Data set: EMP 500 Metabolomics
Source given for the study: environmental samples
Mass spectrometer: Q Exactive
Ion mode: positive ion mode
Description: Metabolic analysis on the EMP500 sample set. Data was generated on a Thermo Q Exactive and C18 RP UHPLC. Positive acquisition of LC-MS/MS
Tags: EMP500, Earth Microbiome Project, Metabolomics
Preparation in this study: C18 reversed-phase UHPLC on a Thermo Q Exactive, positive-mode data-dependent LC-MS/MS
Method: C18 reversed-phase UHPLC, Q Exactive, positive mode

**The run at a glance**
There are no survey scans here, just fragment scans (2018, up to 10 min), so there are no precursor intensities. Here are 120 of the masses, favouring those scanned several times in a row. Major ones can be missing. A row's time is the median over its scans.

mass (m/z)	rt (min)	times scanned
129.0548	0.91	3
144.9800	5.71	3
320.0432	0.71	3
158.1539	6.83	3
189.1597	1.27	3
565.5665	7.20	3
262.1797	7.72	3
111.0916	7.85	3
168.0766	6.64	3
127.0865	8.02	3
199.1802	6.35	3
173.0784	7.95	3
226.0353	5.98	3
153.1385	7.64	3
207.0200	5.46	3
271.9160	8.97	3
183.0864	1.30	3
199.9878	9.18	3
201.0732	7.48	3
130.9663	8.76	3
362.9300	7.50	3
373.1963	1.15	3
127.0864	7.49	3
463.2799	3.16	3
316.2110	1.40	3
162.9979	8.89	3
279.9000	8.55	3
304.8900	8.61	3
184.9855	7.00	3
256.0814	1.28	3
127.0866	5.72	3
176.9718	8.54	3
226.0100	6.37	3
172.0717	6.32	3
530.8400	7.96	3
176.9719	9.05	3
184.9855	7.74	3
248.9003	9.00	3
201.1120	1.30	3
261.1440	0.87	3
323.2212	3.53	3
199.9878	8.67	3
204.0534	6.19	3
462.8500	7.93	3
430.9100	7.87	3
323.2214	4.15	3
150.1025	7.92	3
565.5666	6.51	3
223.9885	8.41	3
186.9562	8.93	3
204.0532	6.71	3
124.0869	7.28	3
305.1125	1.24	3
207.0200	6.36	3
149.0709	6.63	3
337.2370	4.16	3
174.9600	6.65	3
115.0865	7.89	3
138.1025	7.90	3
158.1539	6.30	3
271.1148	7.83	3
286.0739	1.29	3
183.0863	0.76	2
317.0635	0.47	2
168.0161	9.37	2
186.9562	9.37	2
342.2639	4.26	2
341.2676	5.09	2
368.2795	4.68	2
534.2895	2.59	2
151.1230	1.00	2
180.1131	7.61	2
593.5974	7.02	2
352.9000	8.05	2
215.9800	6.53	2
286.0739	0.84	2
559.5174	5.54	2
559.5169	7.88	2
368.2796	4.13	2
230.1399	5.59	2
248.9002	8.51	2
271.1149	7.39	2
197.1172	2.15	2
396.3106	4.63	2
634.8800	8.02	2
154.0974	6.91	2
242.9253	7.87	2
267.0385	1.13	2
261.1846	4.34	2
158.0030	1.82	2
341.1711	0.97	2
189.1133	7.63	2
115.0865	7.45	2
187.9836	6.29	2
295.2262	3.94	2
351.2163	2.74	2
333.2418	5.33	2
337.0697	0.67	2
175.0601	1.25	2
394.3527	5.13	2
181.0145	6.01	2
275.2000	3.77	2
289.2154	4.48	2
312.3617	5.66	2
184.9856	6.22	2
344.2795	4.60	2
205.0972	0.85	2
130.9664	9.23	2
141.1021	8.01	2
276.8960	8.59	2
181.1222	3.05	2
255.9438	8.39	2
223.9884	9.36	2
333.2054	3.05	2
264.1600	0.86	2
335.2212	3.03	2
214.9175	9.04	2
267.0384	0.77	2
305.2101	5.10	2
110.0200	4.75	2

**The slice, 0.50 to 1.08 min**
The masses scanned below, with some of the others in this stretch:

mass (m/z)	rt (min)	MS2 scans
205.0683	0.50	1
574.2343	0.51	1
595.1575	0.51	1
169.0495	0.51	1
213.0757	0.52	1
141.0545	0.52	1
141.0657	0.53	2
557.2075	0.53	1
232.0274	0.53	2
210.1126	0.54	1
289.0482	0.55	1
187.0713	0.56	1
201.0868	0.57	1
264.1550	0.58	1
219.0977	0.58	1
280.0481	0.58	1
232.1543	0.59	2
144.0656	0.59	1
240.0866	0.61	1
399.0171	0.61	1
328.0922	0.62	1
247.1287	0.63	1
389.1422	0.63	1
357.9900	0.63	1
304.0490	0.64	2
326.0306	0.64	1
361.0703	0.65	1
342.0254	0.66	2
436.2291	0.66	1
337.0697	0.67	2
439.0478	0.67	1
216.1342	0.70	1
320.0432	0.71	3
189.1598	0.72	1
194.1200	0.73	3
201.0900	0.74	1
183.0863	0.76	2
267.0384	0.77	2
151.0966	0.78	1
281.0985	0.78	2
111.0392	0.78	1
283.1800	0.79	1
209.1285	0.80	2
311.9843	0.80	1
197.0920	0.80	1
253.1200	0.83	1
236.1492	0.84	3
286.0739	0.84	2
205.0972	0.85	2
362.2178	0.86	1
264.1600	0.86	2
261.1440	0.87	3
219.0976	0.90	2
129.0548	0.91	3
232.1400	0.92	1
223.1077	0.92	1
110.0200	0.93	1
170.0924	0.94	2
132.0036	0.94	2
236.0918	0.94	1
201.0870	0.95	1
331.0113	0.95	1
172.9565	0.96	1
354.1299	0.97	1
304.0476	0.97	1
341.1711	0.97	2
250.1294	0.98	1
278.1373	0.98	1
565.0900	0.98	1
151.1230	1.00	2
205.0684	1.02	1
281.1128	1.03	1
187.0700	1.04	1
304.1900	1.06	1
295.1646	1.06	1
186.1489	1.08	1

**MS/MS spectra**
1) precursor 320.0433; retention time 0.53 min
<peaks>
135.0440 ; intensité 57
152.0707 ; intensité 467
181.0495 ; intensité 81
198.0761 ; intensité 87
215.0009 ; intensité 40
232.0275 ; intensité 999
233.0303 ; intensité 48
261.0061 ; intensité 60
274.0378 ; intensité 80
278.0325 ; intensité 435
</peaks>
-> The ion is C11H14NO8S+. Likely class: Carboxylic acids and derivatives.
Peaks: 135.0440 C8H7O2+ | 152.0707 C8H10NO2+ | 181.0495 C9H9O4+ | 198.0761 C9H12NO4+ | 215.0009 C8H7O5S+ | 232.0275 C8H10NO5S+ | 261.0061 C9H9O7S+ | 274.0378 C10H12NO6S+ | 278.0325 C9H12NO7S+

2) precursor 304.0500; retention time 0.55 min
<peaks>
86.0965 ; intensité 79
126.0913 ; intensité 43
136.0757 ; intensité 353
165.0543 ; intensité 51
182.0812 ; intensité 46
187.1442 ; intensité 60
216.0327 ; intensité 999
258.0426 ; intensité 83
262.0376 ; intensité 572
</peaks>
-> Likely formula C11H13NO7S ([M+H]+, ion C11H14NO7S+). Likely class: Carboxylic acids and derivatives.
Peaks: 126.0913 C7H12NO+ | 136.0757 C8H10NO+ | 165.0543 C9H9O3+ | 182.0812 C9H12NO3+ | 216.0327 C8H10NO4S+ | 258.0426 C10H12NO5S+ | 262.0376 C9H12NO6S+
Candidates for C11H13NO7S [M+H]+, with the chance of each: 2-acetamido-3-(4-sulfooxyphenyl)propanoic acid, CC(=O)NC(Cc1ccc(OS(=O)(=O)O)cc1)C(=O)O (in silico), p=0.22 | not listed, p=0.78

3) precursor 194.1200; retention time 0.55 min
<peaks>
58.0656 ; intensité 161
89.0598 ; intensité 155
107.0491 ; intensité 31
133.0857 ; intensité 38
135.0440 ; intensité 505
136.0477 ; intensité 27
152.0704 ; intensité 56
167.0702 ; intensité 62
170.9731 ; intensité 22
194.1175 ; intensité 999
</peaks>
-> Likely formula C11H15NO2 ([M+H]+, ion C11H16NO2+).
Peaks: 58.0656 C3H8N+ | 107.0491 C7H7O+ | 135.0440 C8H7O2+ | 152.0704 C8H10NO2+ | 194.1175 precursor
Candidates for C11H15NO2 [M+H]+, with the chance of each: Butyl 4-aminobenzoate, CCCCOC(=O)c1ccc(N)cc1, p=0.20 | pentyl pyridine-4-carboxylate, CCCCCOC(=O)c1ccncc1, p=0.04 | not listed, p=0.76

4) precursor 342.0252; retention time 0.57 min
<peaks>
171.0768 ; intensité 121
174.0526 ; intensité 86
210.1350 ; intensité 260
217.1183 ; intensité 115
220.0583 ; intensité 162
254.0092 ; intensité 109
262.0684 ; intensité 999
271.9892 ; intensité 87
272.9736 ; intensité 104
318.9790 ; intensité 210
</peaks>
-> Likely formula C11H13NO8S ([M+Na]+, ion C11H13NNaO8S+). Likely class: Carboxylic acids and derivatives. Another ion of the same compound would help confirm this.
Peaks: 174.0526 C8H9NNaO2+ | 220.0583 C9H11NNaO4+ | 254.0092 C8H9NNaO5S+ | 262.0684 C11H13NNaO5+

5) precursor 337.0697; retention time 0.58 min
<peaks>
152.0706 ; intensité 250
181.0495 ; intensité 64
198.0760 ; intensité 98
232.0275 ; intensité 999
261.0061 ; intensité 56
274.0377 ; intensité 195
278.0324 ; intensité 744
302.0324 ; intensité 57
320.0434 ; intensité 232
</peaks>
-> Appears at about the same time as scan 4, and the two masses fit one molecule, C11H13NO8S, as [M+Na]+ there and [M+NH4]+ here. That would make the ion C11H17N2O8S+.
Peaks: 152.0706 C8H10NO2+ | 181.0495 C9H9O4+ | 198.0760 C9H12NO4+ | 232.0275 C8H10NO5S+ | 261.0061 C9H9O7S+ | 274.0377 C10H12NO6S+ | 278.0324 C9H12NO7S+ | 302.0324 C11H12NO7S+ | 320.0434 C11H14NO8S+
Candidates for C11H13NO8S [M+NH4]+, with the chance of each: CC(=O)NC(Cc1ccc(O)c(OS(=O)(=O)O)c1)C(=O)O (in silico), p=0.12 | CC(=O)NC(Cc1ccc(OS(=O)(=O)O)c(O)c1)C(=O)O (in silico), p=0.05 | not listed, p=0.83

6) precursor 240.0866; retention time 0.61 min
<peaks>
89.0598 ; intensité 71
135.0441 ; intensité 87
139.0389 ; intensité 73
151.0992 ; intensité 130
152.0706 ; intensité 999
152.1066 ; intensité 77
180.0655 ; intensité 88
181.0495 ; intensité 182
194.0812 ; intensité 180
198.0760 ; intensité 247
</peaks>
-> Tentative: N-Acetyl-3-hydroxy-L-tyrosine (C11H13NO5, [M+H]+), CC(=O)NC(Cc1ccc(O)c(O)c1)C(=O)O, or a close isomer. Belongs to Organic acids and derivatives / Carboxylic acids and derivatives.
Peaks: 135.0441 C8H7O2+ | 139.0389 C7H7O3+ | 152.0706 C8H10NO2+ | 180.0655 C9H10NO3+ | 181.0495 C9H9O4+ | 194.0812 C10H12NO3+ | 198.0760 C9H12NO4+

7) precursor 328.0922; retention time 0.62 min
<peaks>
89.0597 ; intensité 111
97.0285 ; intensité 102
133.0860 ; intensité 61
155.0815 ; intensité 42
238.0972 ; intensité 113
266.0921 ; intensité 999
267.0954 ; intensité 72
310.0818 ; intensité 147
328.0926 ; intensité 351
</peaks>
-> Likely formula C16H13N3O5 ([M+H]+, ion C16H14N3O5+).
Peaks: 97.0285 C5H5O2+ | 238.0972 C14H12N3O+ | 266.0921 C15H12N3O2+ | 310.0818 C16H12N3O4+ | 328.0926 precursor
Candidates for C16H13N3O5 [M+H]+, with the chance of each: 4-(4-methoxyanilino)-7-nitro-1H-indole-2-carboxylic acid, COc1ccc(Nc2ccc([N+](=O)[O-])c3[nH]c(C(=O)O)cc23)cc1, p=0.05 | CN(C)c1ccc(C2=C(C#N)C(=C(C(=O)O)C(=O)O)NC2=O)cc1, p=0.03 | 4-(3-methoxyanilino)-7-nitro-1H-indole-2-carboxylic acid, COc1cccc(Nc2ccc([N+](=O)[O-])c3[nH]c(C(=O)O)cc23)c1, p=0.03 | not listed, p=0.89

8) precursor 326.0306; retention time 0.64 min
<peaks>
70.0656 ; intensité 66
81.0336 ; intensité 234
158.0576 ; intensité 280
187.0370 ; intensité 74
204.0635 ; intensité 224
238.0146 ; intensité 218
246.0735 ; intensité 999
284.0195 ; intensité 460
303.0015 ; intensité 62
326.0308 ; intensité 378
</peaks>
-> Elutes with scan 2, and the two masses fit one molecule, C11H13NO7S, as [M+H]+ there and [M+Na]+ here. The ion is then C11H13NNaO7S+.
Peaks: 70.0656 C4H8N+ | 81.0336 C5H5O+ | 158.0576 C8H9NNaO+ | 187.0370 C9H8NaO3+ | 204.0635 C9H11NNaO3+ | 238.0146 C8H9NNaO4S+ | 246.0735 C11H13NNaO4+ | 284.0195 C9H11NNaO6S+ | 326.0308 precursor

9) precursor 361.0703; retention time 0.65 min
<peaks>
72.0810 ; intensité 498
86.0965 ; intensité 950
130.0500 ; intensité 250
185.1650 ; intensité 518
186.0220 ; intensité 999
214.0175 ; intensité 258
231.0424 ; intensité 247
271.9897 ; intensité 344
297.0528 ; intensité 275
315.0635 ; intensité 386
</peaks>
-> Ion formula probably C13H17N2O8S+. Another ion of the same compound would help confirm this.
Peaks: 72.0810 C4H10N+ | 86.0965 C5H12N+ | 130.0500 C5H8NO3+ | 186.0220 C7H8NO3S+ | 214.0175 C8H8NO4S+ | 231.0424 C8H11N2O4S+ | 297.0528 C12H13N2O5S+ | 315.0635 C12H15N2O6S+

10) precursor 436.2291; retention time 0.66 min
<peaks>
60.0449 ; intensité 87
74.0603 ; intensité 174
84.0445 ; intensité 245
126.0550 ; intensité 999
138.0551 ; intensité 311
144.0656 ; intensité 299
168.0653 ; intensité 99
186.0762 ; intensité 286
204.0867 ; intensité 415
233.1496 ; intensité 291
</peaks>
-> Likely formula C18H33N3O9 ([M+H]+, ion C18H34N3O9+). Likely class: Organooxygen compounds.
Peaks: 60.0449 C2H6NO+ | 74.0603 C3H8NO+ | 84.0445 C4H6NO+ | 126.0550 C6H8NO2+ | 138.0551 C7H8NO2+ | 144.0656 C6H10NO3+ | 168.0653 C8H10NO3+ | 186.0762 C8H12NO4+ | 204.0867 C8H14NO5+ | 233.1496 C10H21N2O4+
Candidates for C18H33N3O9 [M+H]+, with the chance of each: CC(=O)NC1C(OC(C)C(N)C(=O)NC(CC(C)C)C(=O)O)OC(CO)C(O)C1O (in silico), p=0.10 | CCC(C)C(NC(=O)C(N)C(C)OC1OC(CO)C(O)C(O)C1NC(C)=O)C(=O)O (in silico), p=0.06 | not listed, p=0.84

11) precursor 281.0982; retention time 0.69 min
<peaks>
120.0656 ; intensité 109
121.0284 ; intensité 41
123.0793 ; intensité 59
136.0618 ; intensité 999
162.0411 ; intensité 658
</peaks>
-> [M+H]+ of C10H12N6O4; best candidate, uncertain: 3-hydroxy-2-(7H-purin-6-ylcarbamoylamino)butanoic acid, CC(O)C(NC(=O)Nc1ncnc2nc[nH]c12)C(=O)O.
Peaks: 120.0656 C4H10NO3+ | 136.0618 C5H6N5+ | 162.0411 C6H4N5O+
Candidates for C10H12N6O4 [M+H]+, with the chance of each: 3-hydroxy-2-(7H-purin-6-ylcarbamoylamino)butanoic acid, CC(O)C(NC(=O)Nc1ncnc2nc[nH]c12)C(=O)O, p=0.66 | not listed, p=0.34

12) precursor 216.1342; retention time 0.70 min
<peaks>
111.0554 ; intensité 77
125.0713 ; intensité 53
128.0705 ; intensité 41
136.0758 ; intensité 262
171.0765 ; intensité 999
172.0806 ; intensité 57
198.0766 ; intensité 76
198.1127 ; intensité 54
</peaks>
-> Likely formula C9H17N3O3 ([M+H]+, ion C9H18N3O3+).
Peaks: 111.0554 C5H7N2O+ | 125.0713 C6H9N2O+ | 128.0705 C6H10NO2+ | 136.0758 C8H10NO+ | 171.0765 C7H11N2O3+

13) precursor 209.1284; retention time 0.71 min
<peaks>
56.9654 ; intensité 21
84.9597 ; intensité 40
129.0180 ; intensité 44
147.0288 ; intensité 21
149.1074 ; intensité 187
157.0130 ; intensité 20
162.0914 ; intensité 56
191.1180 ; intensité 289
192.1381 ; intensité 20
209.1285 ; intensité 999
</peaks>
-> The ion is C11H17N2O2+.
Peaks: 149.1074 C9H13N2+ | 162.0914 C10H12NO+ | 191.1180 C11H15N2O+ | 209.1285 precursor

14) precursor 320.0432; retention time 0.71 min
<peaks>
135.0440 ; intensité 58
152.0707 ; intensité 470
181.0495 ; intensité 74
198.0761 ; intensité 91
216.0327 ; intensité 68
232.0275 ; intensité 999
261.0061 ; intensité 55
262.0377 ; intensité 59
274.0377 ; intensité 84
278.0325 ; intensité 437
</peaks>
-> Elutes with scan 4, and together they fit one molecule, C11H13NO8S, as [M+Na]+ there and [M+H]+ here. So this ion is probably C11H14NO8S+.
Peaks: 135.0440 C8H7O2+ | 152.0707 C8H10NO2+ | 181.0495 C9H9O4+ | 198.0761 C9H12NO4+ | 216.0327 C8H10NO4S+ | 232.0275 C8H10NO5S+ | 261.0061 C9H9O7S+ | 262.0377 C9H12NO6S+ | 274.0377 C10H12NO6S+ | 278.0325 C9H12NO7S+
Candidates for C11H13NO8S [M+H]+, with the chance of each: CC(=O)NC(Cc1ccc(O)c(OS(=O)(=O)O)c1)C(=O)O (in silico), p=0.15 | CC(=O)NC(Cc1ccc(OS(=O)(=O)O)c(O)c1)C(=O)O (in silico), p=0.06 | not listed, p=0.79

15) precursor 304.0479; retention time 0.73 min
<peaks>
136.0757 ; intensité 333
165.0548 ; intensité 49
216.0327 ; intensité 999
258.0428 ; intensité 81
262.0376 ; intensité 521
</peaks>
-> Likely formula C11H13NO7S ([M+H]+, ion C11H14NO7S+). Likely class: Carboxylic acids and derivatives.
Peaks: 136.0757 C8H10NO+ | 165.0548 C9H9O3+ | 216.0327 C8H10NO4S+ | 258.0428 C10H12NO5S+ | 262.0376 C9H12NO6S+
Candidates for C11H13NO7S [M+H]+, with the chance of each: 2-acetamido-3-(4-sulfooxyphenyl)propanoic acid, CC(=O)NC(Cc1ccc(OS(=O)(=O)O)cc1)C(=O)O (in silico), p=0.22 | not listed, p=0.78

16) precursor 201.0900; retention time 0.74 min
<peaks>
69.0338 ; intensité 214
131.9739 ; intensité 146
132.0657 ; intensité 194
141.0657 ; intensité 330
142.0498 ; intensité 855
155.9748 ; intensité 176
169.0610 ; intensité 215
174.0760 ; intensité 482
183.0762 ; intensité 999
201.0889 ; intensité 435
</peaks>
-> Ion formula probably C13H13O2+. May be an in-source fragment. Some main peaks are unassigned, so the spectrum may be mixed.

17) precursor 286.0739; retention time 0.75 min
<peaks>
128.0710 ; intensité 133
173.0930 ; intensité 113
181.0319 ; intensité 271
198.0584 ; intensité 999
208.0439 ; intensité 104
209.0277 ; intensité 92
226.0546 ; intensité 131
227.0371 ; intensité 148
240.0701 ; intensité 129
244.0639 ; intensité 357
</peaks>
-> Likely formula C12H15NO5S ([M+H]+, ion C12H16NO5S+). Likely class: Carboxylic acids and derivatives.
Peaks: 128.0710 C6H10NO2+ | 181.0319 C9H9O2S+ | 198.0584 C9H12NO2S+ | 208.0439 C10H10NO2S+ | 209.0277 C10H9O3S+ | 226.0546 C10H12NO3S+ | 227.0371 C10H11O4S+ | 240.0701 C11H14NO3S+ | 244.0639 C10H14NO4S+

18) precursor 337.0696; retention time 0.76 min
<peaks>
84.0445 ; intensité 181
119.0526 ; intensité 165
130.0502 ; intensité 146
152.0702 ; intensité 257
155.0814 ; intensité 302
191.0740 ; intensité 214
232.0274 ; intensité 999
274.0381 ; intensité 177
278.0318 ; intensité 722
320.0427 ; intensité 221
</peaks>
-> Comes out with scan 4, and the two masses fit one molecule, C11H13NO8S, as [M+Na]+ there and [M+NH4]+ here. That would make the ion C11H17N2O8S+.
Peaks: 84.0445 C4H6NO+ | 119.0526 C5H11OS+ | 130.0502 C5H8NO3+ | 152.0702 C8H10NO2+ | 155.0814 C7H11N2O2+ | 191.0740 C8H15O3S+ | 232.0274 C8H10NO5S+ | 274.0381 C10H12NO6S+ | 278.0318 C9H12NO7S+ | 320.0427 C11H14NO8S+
Candidates for C11H13NO8S [M+NH4]+, with the chance of each: CC(=O)NC(Cc1ccc(O)c(OS(=O)(=O)O)c1)C(=O)O (in silico), p=0.12 | CC(=O)NC(Cc1ccc(OS(=O)(=O)O)c(O)c1)C(=O)O (in silico), p=0.05 | not listed, p=0.83

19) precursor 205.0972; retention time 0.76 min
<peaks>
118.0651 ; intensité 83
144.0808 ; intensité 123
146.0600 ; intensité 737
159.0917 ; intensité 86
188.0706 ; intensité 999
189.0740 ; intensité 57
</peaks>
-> [M+H]+, C11H12N2O2, NC(Cc1c[nH]c2ccccc12)C(=O)O, Tryptophan [level 2] Alternative with the same formula: O=C(O)CNCc1c[nH]c2ccccc12. (Indoles and derivatives).
Peaks: 118.0651 C8H8N+ | 144.0808 C10H10N+ | 146.0600 C9H8NO+ | 159.0917 C10H11N2+ | 188.0706 C11H10NO2+

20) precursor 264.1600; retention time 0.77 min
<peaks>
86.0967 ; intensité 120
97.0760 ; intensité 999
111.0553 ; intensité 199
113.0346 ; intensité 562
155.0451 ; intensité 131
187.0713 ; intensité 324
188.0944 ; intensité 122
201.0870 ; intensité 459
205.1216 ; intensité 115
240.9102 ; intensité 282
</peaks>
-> Ion formula probably C15H22NO3+. The call may need more than this one scan. Some main peaks are unassigned, so the spectrum may be mixed.

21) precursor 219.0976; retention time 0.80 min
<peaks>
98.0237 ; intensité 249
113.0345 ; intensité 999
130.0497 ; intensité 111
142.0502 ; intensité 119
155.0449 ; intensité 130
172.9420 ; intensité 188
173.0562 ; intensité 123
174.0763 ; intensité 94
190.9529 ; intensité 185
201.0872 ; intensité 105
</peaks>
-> Likely formula C8H14N2O5 ([M+H]+, ion C8H15N2O5+).
Peaks: 98.0237 C4H4NO2+ | 113.0345 C4H5N2O2+ | 130.0497 C5H8NO3+ | 142.0502 C6H8NO3+ | 155.0449 C6H7N2O3+ | 173.0562 C6H9N2O4+ | 174.0763 C7H12NO4+ | 201.0872 C8H13N2O4+

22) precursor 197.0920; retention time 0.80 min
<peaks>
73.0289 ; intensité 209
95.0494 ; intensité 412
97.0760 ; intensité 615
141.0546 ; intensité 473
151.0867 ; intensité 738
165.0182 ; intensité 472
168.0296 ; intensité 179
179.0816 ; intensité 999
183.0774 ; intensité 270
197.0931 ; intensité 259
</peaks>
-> The ion is C9H13N2O3+.
Peaks: 73.0289 C3H5O2+ | 95.0494 C6H7O+ | 97.0760 C5H9N2+ | 141.0546 C7H9O3+ | 151.0867 C8H11N2O+ | 179.0816 C9H11N2O2+ | 183.0774 C8H11N2O3+ | 197.0931 precursor

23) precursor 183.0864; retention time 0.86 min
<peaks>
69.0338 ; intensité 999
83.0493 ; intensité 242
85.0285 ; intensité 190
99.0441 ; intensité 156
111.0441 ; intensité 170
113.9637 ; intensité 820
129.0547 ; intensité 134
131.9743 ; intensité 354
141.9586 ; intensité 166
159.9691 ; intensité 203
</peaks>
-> Likely formula C6H14O6 ([M+H]+, ion C6H15O6+).
Peaks: 69.0338 C4H5O+ | 83.0493 C5H7O+ | 85.0285 C4H5O2+ | 99.0441 C5H7O2+ | 111.0441 C6H7O2+ | 129.0547 C6H9O3+
Candidates for C6H14O6 [M+H]+, with the chance of each: Mannitol, OCC(O)C(O)C(O)C(O)CO, p=0.40 | not listed, p=0.60

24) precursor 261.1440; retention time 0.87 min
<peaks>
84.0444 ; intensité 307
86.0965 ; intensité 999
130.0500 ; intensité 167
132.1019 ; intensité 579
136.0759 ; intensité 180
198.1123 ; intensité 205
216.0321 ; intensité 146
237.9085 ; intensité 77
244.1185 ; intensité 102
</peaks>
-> [M+H]+, C11H20N2O5, CC(C)CC(NC(=O)CCC(N)C(=O)O)C(=O)O, gamma-Glutamylleucine [level 2] Stereochemistry is not determined. Belongs to Carboxylic acids and derivatives.
Peaks: 84.0444 C4H6NO+ | 86.0965 C5H12N+ | 130.0500 C5H8NO3+ | 132.1019 C6H14NO2+ | 198.1123 C10H16NO3+ | 244.1185 C11H18NO5+

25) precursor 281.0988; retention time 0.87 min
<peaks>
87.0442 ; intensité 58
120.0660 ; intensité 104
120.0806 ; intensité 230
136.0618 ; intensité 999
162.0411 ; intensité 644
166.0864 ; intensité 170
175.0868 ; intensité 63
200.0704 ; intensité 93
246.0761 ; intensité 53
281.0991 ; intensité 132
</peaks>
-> Likely formula C10H12N6O4 ([M+H]+, ion C10H13N6O4+).
Peaks: 87.0442 C4H7O2+ | 120.0660 C4H10NO3+ | 136.0618 C5H6N5+ | 162.0411 C6H4N5O+ | 281.0991 precursor
Candidates for C10H12N6O4 [M+H]+, with the chance of each: 3-hydroxy-2-(7H-purin-6-ylcarbamoylamino)butanoic acid, CC(O)C(NC(=O)Nc1ncnc2nc[nH]c12)C(=O)O, p=0.47 | not listed, p=0.53

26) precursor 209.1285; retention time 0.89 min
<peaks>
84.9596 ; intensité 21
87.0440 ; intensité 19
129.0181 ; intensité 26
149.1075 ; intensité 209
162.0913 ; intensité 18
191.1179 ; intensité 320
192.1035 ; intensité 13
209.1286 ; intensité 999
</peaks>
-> The ion is C11H17N2O2+.
Peaks: 87.0440 C4H7O2+ | 149.1075 C9H13N2+ | 162.0913 C10H12NO+ | 191.1179 C11H15N2O+ | 209.1286 precursor

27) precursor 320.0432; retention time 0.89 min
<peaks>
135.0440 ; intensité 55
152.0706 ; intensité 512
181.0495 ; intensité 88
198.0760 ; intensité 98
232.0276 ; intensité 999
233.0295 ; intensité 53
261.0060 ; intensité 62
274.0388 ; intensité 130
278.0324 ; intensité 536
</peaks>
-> This mass peaks at the same time as that of scan 4, and the two masses fit one molecule, C11H13NO8S, as [M+Na]+ there and [M+H]+ here. So this ion is probably C11H14NO8S+.
Peaks: 135.0440 C8H7O2+ | 152.0706 C8H10NO2+ | 181.0495 C9H9O4+ | 198.0760 C9H12NO4+ | 232.0276 C8H10NO5S+ | 261.0060 C9H9O7S+ | 274.0388 C10H12NO6S+ | 278.0324 C9H12NO7S+
Candidates for C11H13NO8S [M+H]+, with the chance of each: CC(=O)NC(Cc1ccc(O)c(OS(=O)(=O)O)c1)C(=O)O (in silico), p=0.15 | CC(=O)NC(Cc1ccc(OS(=O)(=O)O)c(O)c1)C(=O)O (in silico), p=0.06 | not listed, p=0.79

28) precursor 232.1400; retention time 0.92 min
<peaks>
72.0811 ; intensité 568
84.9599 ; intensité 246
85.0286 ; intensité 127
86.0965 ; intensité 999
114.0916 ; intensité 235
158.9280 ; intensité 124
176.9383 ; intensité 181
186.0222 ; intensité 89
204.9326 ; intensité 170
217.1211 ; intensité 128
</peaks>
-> Not annotated.

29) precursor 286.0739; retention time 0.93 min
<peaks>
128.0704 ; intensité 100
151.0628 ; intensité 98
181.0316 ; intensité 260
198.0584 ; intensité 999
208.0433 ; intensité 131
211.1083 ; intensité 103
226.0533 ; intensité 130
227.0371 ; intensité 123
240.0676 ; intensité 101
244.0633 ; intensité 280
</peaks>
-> Likely formula C12H15NO5S ([M+H]+, ion C12H16NO5S+). Likely class: Carboxylic acids and derivatives.
Peaks: 128.0704 C6H10NO2+ | 181.0316 C9H9O2S+ | 198.0584 C9H12NO2S+ | 208.0433 C10H10NO2S+ | 226.0533 C10H12NO3S+ | 227.0371 C10H11O4S+ | 240.0676 C11H14NO3S+ | 244.0633 C10H14NO4S+

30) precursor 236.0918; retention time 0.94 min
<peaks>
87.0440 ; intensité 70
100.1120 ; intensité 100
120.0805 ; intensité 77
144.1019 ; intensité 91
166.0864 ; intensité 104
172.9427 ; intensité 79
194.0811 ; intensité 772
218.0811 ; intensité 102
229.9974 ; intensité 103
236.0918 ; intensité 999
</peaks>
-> The ion is C12H14NO4+.
Peaks: 87.0440 C4H7O2+ | 120.0805 C8H10N+ | 166.0864 C9H12NO2+ | 194.0811 C10H12NO3+ | 218.0811 C12H12NO3+ | 236.0918 precursor

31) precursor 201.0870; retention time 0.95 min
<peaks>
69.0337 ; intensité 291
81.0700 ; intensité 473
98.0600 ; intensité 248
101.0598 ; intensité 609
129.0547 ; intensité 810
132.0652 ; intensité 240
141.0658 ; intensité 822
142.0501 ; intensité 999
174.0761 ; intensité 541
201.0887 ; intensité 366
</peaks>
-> The ion is C8H13N2O4+.
Peaks: 69.0337 C4H5O+ | 81.0700 C6H9+ | 98.0600 C5H8NO+ | 101.0598 C5H9O2+ | 129.0547 C6H9O3+ | 132.0652 C5H10NO3+ | 141.0658 C6H9N2O2+ | 142.0501 C6H8NO3+ | 174.0761 C7H12NO4+ | 201.0887 precursor

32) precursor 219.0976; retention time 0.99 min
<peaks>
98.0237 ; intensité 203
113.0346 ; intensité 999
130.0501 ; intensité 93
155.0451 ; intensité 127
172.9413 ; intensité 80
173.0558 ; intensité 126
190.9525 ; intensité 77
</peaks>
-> Likely formula C8H14N2O5 ([M+H]+, ion C8H15N2O5+).
Peaks: 98.0237 C4H4NO2+ | 113.0346 C4H5N2O2+ | 130.0501 C5H8NO3+ | 155.0451 C6H7N2O3+ | 173.0558 C6H9N2O4+

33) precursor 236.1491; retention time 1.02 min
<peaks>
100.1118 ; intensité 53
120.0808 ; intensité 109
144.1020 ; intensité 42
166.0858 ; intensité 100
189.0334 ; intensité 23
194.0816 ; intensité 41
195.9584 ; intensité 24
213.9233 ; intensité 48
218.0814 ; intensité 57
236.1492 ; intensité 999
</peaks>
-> Ion formula probably C10H22NO5+. Another ion of the same compound would help confirm this.
Peaks: 100.1118 C6H14N+ | 120.0808 C8H10N+ | 144.1020 C7H14NO2+ | 166.0858 C9H12NO2+ | 236.1492 precursor

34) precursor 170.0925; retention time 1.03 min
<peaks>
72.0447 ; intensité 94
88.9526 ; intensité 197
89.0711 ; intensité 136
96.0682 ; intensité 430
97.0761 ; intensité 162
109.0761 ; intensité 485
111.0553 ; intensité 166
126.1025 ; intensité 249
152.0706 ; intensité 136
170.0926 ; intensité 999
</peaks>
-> Tentatively 3-methylhistidine, Cn1cncc1CC(N)C(=O)O or a related isomer (C7H11N3O2, [M+H]+). Likely class: Carboxylic acids and derivatives.
Peaks: 72.0447 C3H6NO+ | 89.0711 C3H9N2O+ | 97.0761 C5H9N2+ | 109.0761 C6H9N2+ | 111.0553 C5H7N2O+ | 126.1025 C6H12N3+ | 170.0926 precursor
Candidates for C7H11N3O2 [M+H]+, with the chance of each: 3-methylhistidine, Cn1cncc1CC(N)C(=O)O, p=0.43 | 1-Methyl-L-histidine, Cn1cnc(CC(N)C(=O)O)c1, p=0.03 | not listed, p=0.54

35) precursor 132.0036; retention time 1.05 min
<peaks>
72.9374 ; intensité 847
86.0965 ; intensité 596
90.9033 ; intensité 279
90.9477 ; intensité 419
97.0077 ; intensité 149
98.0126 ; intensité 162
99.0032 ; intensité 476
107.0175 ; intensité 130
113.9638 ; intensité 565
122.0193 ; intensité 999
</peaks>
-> No annotation.

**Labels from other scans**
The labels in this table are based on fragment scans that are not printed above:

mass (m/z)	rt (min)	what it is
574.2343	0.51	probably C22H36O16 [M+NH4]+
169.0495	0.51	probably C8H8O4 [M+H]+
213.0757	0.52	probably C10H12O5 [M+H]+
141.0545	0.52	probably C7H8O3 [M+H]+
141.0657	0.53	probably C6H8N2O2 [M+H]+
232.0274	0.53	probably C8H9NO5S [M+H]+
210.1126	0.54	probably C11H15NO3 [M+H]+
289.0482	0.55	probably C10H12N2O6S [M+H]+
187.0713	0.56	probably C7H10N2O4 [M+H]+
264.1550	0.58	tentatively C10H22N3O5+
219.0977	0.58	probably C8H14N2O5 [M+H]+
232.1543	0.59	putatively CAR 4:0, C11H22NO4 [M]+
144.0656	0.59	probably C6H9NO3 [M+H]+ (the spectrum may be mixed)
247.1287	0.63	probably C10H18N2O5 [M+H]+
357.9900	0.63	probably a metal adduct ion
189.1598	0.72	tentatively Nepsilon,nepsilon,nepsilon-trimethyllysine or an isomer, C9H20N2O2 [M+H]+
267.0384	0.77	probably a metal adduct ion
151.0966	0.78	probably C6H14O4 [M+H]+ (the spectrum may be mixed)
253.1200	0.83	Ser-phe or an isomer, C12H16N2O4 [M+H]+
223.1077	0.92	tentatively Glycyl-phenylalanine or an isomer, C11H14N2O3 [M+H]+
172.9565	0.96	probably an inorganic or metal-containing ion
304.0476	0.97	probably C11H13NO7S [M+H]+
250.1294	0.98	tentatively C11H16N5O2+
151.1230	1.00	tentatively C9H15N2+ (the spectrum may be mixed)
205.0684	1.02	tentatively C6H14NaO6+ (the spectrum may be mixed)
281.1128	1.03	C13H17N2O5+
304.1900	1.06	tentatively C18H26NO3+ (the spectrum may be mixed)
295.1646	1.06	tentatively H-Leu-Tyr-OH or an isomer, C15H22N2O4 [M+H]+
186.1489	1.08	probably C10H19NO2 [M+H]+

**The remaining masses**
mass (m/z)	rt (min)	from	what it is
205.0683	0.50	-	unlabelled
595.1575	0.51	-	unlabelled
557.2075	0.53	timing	probably [M+H]+ of the molecule that gives 574.2343 (C22H36O16)
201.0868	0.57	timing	probably [M+H-H2O]+ of the molecule that gives 219.0977 (C8H14N2O5)
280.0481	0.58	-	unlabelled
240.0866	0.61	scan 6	tentatively N-Acetyl-3-hydroxy-L-tyrosine or an isomer, C11H13NO5 [M+H]+
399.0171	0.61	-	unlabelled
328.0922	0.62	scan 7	probably C16H13N3O5 [M+H]+
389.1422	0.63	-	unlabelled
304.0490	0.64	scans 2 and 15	probably C11H13NO7S [M+H]+
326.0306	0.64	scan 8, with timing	probably [M+Na]+ of the molecule that gives 304.0490 (C11H13NO7S)
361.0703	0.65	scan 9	tentatively C13H17N2O8S+
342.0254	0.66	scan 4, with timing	probably [M+Na]+ of the molecule that gives 320.0432 (C11H13NO8S)
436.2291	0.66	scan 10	probably C18H33N3O9 [M+H]+
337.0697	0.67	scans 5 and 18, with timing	probably [M+NH4]+ of the molecule that gives 320.0432 (C11H13NO8S)
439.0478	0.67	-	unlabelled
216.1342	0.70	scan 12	probably C9H17N3O3 [M+H]+
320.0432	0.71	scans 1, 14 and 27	probably C11H13NO8S [M+H]+
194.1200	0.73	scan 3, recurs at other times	probably C11H15NO2 [M+H]+ (perhaps background, or a peak's tail)
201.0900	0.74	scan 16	tentatively C13H13O2+ (the spectrum may be mixed)
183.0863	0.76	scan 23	probably C6H14O6 [M+H]+
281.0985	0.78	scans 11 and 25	tentatively 3-hydroxy-2-(7H-purin-6-ylcarbamoylamino)butanoic acid, C10H12N6O4 [M+H]+
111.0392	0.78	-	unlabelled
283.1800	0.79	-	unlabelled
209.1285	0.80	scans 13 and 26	C11H17N2O2+
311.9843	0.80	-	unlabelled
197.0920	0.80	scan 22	C9H13N2O3+
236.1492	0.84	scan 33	tentatively C10H22NO5+
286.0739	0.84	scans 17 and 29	probably C12H15NO5S [M+H]+
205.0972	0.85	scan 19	putatively Tryptophan or an isomer, C11H12N2O2 [M+H]+
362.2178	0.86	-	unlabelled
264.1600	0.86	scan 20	tentatively C15H22NO3+ (the spectrum may be mixed)
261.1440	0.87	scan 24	putatively gamma-Glutamylleucine or an isomer, C11H20N2O5 [M+H]+
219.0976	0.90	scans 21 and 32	probably C8H14N2O5 [M+H]+
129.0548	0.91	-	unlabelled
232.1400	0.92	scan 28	unlabelled
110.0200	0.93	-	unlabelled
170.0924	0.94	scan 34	tentatively 3-methylhistidine or an isomer, C7H11N3O2 [M+H]+
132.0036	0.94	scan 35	unlabelled
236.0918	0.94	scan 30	C12H14NO4+
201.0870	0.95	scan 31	C8H13N2O4+
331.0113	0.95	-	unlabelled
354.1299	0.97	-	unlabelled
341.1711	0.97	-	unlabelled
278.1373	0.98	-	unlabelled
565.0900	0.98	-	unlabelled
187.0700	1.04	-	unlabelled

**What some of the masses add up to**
- At 0.51 min, 2 masses probably come from one molecule, C22H36O16: 574.2343 [M+NH4]+ and 557.2075 [M+H]+.
- At 0.58 min, 2 masses probably come from one molecule, C8H14N2O5: 219.0977 [M+H]+ and 201.0868 [M+H-H2O]+.
- At 0.64 min, 2 masses probably come from one molecule, C11H13NO7S: 304.0490 [M+H]+ and 326.0306 [M+Na]+.
- At 0.71 min, 3 masses probably come from one molecule, C11H13NO8S: 320.0432 [M+H]+, 342.0254 [M+Na]+ and 337.0697 [M+NH4]+.